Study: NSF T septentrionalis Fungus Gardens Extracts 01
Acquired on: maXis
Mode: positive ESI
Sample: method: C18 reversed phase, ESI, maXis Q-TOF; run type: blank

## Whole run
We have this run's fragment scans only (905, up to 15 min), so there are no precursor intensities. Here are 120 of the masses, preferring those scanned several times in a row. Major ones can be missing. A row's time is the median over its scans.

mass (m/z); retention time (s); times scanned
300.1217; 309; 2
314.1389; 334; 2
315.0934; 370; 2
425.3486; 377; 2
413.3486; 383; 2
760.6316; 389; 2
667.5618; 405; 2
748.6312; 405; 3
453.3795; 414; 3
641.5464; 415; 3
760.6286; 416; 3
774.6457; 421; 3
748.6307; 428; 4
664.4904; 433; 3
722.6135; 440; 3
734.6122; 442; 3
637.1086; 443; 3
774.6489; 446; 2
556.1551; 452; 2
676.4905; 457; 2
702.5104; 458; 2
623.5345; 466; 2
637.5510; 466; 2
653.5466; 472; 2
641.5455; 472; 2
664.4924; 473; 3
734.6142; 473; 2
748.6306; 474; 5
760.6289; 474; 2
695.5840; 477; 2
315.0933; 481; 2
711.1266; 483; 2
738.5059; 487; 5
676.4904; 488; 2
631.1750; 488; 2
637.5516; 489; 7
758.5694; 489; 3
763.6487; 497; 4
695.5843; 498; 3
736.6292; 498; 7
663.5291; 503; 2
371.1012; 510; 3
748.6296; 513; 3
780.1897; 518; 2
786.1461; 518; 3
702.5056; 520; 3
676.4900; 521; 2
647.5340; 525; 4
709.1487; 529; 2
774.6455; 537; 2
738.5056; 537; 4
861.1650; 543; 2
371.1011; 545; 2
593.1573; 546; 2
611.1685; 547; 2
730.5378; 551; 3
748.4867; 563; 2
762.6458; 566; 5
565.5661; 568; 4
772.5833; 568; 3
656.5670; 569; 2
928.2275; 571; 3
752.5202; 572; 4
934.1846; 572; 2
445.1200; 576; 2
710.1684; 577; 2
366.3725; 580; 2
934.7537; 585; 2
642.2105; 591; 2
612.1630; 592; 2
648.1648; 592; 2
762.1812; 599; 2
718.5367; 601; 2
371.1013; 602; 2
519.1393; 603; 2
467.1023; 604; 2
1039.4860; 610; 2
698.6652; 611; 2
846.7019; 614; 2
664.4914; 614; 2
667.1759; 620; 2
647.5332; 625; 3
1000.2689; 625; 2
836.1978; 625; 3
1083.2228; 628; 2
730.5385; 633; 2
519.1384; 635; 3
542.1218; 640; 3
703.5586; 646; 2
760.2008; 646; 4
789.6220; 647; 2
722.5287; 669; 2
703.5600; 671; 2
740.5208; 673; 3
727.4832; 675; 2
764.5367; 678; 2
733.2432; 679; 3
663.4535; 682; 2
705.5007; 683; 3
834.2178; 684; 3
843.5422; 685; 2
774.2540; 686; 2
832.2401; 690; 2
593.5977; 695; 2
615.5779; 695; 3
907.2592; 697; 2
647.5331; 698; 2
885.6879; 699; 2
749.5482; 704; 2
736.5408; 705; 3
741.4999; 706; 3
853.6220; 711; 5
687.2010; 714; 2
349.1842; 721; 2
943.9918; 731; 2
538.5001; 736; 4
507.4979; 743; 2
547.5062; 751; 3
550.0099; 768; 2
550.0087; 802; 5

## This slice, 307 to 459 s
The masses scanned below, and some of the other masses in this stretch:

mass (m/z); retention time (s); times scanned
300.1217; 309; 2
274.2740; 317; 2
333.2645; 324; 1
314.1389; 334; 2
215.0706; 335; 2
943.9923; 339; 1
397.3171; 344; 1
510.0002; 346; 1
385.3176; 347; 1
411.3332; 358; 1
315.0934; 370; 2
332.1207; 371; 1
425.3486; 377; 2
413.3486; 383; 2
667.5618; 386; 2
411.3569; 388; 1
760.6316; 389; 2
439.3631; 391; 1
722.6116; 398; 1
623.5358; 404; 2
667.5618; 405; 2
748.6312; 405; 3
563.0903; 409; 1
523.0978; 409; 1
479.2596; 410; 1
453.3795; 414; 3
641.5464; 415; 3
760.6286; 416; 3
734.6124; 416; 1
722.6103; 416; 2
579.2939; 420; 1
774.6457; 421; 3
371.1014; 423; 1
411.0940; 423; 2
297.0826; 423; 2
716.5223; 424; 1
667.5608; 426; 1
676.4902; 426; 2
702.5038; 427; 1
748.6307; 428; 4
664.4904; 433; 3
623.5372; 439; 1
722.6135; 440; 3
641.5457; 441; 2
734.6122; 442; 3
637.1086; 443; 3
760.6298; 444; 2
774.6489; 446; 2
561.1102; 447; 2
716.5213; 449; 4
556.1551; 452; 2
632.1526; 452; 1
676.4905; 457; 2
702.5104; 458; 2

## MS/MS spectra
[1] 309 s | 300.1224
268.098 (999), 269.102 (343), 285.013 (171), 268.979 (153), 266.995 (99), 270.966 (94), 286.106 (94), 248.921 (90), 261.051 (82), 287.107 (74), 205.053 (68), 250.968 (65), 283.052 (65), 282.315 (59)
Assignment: Tentative composition C17H18NO4+.

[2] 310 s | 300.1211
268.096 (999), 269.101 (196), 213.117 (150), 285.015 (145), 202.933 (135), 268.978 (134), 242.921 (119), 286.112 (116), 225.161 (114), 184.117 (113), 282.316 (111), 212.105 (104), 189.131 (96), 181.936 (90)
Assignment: Tentative composition C17H18NO4+. A better scan would help confirm this.

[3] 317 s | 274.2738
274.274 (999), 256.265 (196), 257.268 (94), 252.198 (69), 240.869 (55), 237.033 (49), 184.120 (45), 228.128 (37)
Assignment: Composition C16H36NO2+; not identified further.

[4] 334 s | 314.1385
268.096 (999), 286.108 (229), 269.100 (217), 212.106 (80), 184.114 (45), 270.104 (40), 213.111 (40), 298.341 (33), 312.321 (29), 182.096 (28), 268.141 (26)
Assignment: [M+H]+ of C18H19NO4, probably Coumarin 314, CCOC(=O)c1cc2cc3c4c(c2oc1=O)CCCN4CCC3. (p = 0.88). Class: Coumarins and derivatives.
Possible structures for C18H19NO4 [M+H]+ (probability):
- Coumarin 314, CCOC(=O)c1cc2cc3c4c(c2oc1=O)CCCN4CCC3: 0.88
- something else: 0.12
Annotated peaks:
- 286.108 = C16H16NO4+ (loss of C2H4)
- 268.096 = C16H14NO3+ (loss of C2H6O)
- 212.106 = C14H14NO+

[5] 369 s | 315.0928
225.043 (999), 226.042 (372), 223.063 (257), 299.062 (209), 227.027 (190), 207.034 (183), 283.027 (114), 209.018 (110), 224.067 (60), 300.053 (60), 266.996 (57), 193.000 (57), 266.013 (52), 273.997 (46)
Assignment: Reads as siloxane background ion. (p = 0.95)

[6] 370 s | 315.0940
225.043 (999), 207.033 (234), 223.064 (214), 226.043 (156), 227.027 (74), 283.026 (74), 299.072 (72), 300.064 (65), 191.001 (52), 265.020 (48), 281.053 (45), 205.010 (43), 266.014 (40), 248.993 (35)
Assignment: Reads as siloxane background ion. (p = 0.95)

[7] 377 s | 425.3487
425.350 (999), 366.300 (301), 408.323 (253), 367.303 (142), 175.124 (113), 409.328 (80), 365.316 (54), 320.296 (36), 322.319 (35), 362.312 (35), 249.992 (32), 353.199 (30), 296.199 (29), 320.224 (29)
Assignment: C23H45N4O3+; most likely C23H44N4O3 as [M+H]+. No structure assigned. A better scan would help confirm this. (p = 0.73).
Annotated peaks:
- 425.350 = C23H45N4O3+ (precursor)
- 408.323 = C23H42N3O3+ (loss of NH3)
- 366.300 = C22H40NO3+ (loss of CH5N3)
- 365.316 = C22H41N2O2+ (loss of CH4N2O)

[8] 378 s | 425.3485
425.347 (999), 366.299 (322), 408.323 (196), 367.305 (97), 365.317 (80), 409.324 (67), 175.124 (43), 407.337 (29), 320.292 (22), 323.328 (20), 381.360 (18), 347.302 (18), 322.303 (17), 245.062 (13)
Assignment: Likely the lipid FA 17:1 amide of arginine (C23H44N4O3, [M+H]+). (p = 0.80).
Annotated peaks:
- 425.347 = C23H45N4O3+ (precursor)
- 408.323 = C23H42N3O3+ (loss of NH3)
- 407.337 = C23H43N4O2+ (loss of H2O)
- 381.360 = C22H45N4O+ (loss of CO2)
- 366.299 = C22H40NO3+ (loss of CH5N3)
- 365.317 = C22H41N2O2+ (loss of CH4N2O)
- 347.302 = C17H39N4O3+ (loss of C6H6)
- 320.292 = C16H38N3O3+

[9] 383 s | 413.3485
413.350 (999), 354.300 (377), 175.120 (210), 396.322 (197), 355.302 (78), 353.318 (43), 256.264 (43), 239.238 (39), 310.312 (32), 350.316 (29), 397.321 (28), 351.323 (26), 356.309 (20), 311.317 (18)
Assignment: C22H45N4O3+; most likely C22H44N4O3 as [M+H]+. No structure assigned. (p = 0.94).
Possible structures for C22H44N4O3 [M+H]+ (probability):
- C16:0 N-Acyl Arginine, CCCCCCCCCCCCCCCC(=O)NC(CCCN=C(N)N)C(=O)O: 0.11
- something else: 0.89
Annotated peaks:
- 413.350 = C22H45N4O3+ (precursor)
- 396.322 = C22H42N3O3+ (loss of NH3)
- 354.300 = C21H40NO3+ (loss of CH5N3)
- 350.316 = C21H40N3O+ (loss of CH5NO2)
- 311.317 = C18H39N4+
- 256.264 = C16H34NO+

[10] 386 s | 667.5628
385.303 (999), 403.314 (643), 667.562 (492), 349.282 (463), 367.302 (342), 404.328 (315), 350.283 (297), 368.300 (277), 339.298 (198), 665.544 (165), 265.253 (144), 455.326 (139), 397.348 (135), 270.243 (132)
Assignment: Tentative composition C39H75N2O6+. A better scan would help confirm this.

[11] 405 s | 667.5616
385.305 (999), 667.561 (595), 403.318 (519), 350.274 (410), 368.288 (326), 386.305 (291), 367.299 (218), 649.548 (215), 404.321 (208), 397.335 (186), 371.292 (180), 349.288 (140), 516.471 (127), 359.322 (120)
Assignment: Tentative composition C39H75N2O6+. A better scan would help confirm this.

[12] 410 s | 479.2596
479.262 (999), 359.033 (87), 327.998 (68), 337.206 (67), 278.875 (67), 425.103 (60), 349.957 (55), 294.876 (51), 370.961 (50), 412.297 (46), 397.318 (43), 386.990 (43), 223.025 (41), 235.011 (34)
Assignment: Tentative composition C24H40NaO8+. Another ion of the same compound would help confirm this.

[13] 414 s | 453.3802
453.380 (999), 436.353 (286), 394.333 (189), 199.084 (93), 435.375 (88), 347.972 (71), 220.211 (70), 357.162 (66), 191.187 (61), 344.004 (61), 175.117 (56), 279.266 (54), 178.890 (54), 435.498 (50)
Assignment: Tentative composition C25H49N4O3+. A better scan would help confirm this.

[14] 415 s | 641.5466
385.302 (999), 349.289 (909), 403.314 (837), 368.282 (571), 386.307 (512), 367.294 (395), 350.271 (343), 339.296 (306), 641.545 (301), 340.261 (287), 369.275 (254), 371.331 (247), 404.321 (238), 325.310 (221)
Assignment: Tentative composition C37H73N2O6+. A better scan would help confirm this.

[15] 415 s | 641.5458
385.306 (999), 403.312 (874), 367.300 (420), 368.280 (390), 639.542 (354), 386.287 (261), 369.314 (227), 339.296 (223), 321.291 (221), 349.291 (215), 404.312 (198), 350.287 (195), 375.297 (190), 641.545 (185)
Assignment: Composition C37H73N2O6+; not identified further. A better scan would help confirm this.

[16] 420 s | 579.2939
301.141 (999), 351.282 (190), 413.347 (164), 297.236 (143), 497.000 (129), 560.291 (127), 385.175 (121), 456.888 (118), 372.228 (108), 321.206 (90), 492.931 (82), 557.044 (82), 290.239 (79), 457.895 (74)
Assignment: Tentative composition C32H44NaO8+. A better scan would help confirm this. (p = 0.69).
Annotated peaks:
- 385.175 = C24H26NaO3+
- 321.206 = C19H29O4+
- 301.141 = C16H22NaO4+

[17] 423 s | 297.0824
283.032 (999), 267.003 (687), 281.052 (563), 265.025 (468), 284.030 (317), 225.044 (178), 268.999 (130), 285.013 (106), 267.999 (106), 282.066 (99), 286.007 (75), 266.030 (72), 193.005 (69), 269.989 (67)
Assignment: Reads as siloxane background ion. A better scan would help confirm this. (p = 0.93)

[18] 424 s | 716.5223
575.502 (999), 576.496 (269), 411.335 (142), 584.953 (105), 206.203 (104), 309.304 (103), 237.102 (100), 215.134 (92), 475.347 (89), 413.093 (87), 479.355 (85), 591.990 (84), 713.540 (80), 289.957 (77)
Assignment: Level 3: PE 34:2 | C39H74NO8P | [M+H]+. Only the total of carbons and double bonds is known.
Annotated peaks:
- 575.502 = C37H67O4+

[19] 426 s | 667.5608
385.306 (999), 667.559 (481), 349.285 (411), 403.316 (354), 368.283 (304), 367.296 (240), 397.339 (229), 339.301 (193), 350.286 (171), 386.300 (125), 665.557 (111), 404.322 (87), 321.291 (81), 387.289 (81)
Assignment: C39H75N2O6+; most likely C39H74N2O6 as [M+H]+. No structure assigned. (p = 0.83).
Annotated peaks:
- 403.316 = C21H43N2O5+
- 385.306 = C21H41N2O4+
- 367.296 = C21H39N2O3+
- 349.285 = C21H37N2O2+
- 339.301 = C20H39N2O2+
- 321.291 = C20H37N2O+

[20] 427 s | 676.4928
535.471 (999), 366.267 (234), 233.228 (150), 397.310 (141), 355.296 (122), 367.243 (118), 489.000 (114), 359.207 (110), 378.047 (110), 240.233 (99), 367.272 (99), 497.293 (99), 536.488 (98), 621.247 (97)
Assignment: phosphatidylethanolamine; PE 31:1; C36H70NO8P; [M+H]+. Sum composition; the individual chains are not resolved.
Annotated peaks:
- 535.471 = C34H63O4+
- 367.243 = C28H31+
- 240.233 = C15H30NO+

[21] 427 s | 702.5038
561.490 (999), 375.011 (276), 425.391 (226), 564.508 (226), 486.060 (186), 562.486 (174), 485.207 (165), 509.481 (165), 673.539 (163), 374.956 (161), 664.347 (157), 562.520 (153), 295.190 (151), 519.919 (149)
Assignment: Fragments are those of a phosphatidylethanolamine. Mass fits PE 33:2, C38H72NO8P, as [M+H]+. Only the total of carbons and double bonds is known.
Annotated peaks:
- 562.520 = C36H68NO3+
- 295.190 = C17H27O4+

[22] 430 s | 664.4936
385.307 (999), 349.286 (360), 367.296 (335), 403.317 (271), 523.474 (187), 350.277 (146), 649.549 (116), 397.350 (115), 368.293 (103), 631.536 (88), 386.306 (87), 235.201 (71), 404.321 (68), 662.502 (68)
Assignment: Tentative composition C35H71NO8P+. A better scan would help confirm this.

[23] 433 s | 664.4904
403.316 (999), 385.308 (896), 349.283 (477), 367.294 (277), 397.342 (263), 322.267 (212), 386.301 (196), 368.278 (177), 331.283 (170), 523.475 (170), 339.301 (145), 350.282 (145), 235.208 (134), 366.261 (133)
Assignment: Tentative composition C35H71NO8P+. A better scan would help confirm this.

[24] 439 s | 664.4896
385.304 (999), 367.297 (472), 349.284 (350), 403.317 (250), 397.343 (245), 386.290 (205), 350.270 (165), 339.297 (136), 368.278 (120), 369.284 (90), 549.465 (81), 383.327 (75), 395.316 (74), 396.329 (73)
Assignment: Tentative composition C35H71NO8P+. A better scan would help confirm this.

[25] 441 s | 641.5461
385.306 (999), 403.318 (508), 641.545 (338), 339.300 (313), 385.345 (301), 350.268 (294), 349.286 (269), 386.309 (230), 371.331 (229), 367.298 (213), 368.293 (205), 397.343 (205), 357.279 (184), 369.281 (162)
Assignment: C37H73N2O6+; most likely C37H72N2O6 as [M+H]+. No structure assigned. (p = 0.85). Class: Carboxylic acids and derivatives. A better scan would help confirm this.
Annotated peaks:
- 641.545 = C37H73N2O6+ (precursor)
- 403.318 = C21H43N2O5+
- 397.343 = C23H45N2O3+
- 385.306 = C21H41N2O4+
- 350.268 = C21H36NO3+
- 349.286 = C21H37N2O2+
- 339.300 = C20H39N2O2+

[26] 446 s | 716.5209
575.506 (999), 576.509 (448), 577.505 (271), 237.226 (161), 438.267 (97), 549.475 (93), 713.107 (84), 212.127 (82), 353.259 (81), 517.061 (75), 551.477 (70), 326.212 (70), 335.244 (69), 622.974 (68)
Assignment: Composition C39H75NO8P+; not identified further.

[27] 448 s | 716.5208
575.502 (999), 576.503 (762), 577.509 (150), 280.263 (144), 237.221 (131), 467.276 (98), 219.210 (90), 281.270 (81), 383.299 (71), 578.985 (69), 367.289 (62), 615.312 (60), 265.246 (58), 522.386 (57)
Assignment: [M+H]+ of PE 34:2, C39H74NO8P (rule-based lipid annotation). Sum composition; the individual chains are not resolved.
Annotated peaks:
- 575.502 = C37H67O4+
- 467.276 = C22H44O8P+
- 280.263 = C18H34NO+
- 237.221 = C16H29O+
- 219.210 = C16H27+

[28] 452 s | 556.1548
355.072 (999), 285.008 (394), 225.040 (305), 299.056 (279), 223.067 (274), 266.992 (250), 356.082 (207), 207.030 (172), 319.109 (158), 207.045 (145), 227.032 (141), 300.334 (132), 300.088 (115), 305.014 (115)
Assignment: Reads as siloxane background ion. A better scan would help confirm this. (p = 0.93)

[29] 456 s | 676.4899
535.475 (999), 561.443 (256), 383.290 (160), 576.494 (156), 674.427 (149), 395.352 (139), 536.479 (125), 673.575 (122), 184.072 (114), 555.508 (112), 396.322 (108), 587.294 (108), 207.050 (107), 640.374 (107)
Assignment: Tentative composition C36H71NO8P+.

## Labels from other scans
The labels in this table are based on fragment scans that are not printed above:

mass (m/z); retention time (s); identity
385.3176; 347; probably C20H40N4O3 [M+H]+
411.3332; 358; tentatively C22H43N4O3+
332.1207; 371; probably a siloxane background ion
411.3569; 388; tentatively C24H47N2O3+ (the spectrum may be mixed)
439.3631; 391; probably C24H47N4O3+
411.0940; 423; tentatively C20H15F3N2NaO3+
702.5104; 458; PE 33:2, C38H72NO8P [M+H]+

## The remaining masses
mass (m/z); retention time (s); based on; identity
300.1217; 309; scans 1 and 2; tentatively C17H18NO4+
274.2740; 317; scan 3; probably C16H36NO2+
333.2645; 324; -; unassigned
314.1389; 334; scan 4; likely Coumarin 314, C18H19NO4 [M+H]+, usually a lab contaminant
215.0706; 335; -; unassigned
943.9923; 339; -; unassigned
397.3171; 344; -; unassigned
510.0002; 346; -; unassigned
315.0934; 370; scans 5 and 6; probably a siloxane background ion
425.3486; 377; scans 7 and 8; likely FA 17:1 amide of arginine, C23H44N4O3 [M+H]+
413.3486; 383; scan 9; probably C22H44N4O3 [M+H]+
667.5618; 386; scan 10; tentatively C39H75N2O6+
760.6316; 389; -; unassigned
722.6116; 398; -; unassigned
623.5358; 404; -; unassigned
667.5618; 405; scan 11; tentatively C39H75N2O6+
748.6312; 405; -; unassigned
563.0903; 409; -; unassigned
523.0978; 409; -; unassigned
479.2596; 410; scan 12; tentatively C24H40NaO8+
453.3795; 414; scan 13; tentatively C25H49N4O3+
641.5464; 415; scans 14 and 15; tentatively C37H73N2O6+
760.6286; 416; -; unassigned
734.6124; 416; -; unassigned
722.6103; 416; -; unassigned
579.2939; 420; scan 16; tentatively C32H44NaO8+
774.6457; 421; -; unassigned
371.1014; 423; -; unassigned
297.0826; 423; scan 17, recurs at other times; probably a siloxane background ion (perhaps background, or a peak's tail)
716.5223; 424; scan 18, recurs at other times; PE 34:2, C39H74NO8P [M+H]+ (perhaps background, or a peak's tail)
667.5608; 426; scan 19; probably C39H74N2O6 [M+H]+
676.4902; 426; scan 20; PE 31:1, C36H70NO8P [M+H]+
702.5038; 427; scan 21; PE 33:2, C38H72NO8P [M+H]+
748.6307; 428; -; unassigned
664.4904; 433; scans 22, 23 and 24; tentatively C35H71NO8P+
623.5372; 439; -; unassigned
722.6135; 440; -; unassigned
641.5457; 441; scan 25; probably C37H72N2O6 [M+H]+
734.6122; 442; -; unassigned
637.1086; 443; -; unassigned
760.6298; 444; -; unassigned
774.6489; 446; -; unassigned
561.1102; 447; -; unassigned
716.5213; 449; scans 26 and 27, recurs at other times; PE 34:2, C39H74NO8P [M+H]+ (perhaps background, or a peak's tail)
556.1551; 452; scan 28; probably a siloxane background ion
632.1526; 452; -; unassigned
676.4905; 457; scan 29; tentatively C36H71NO8P+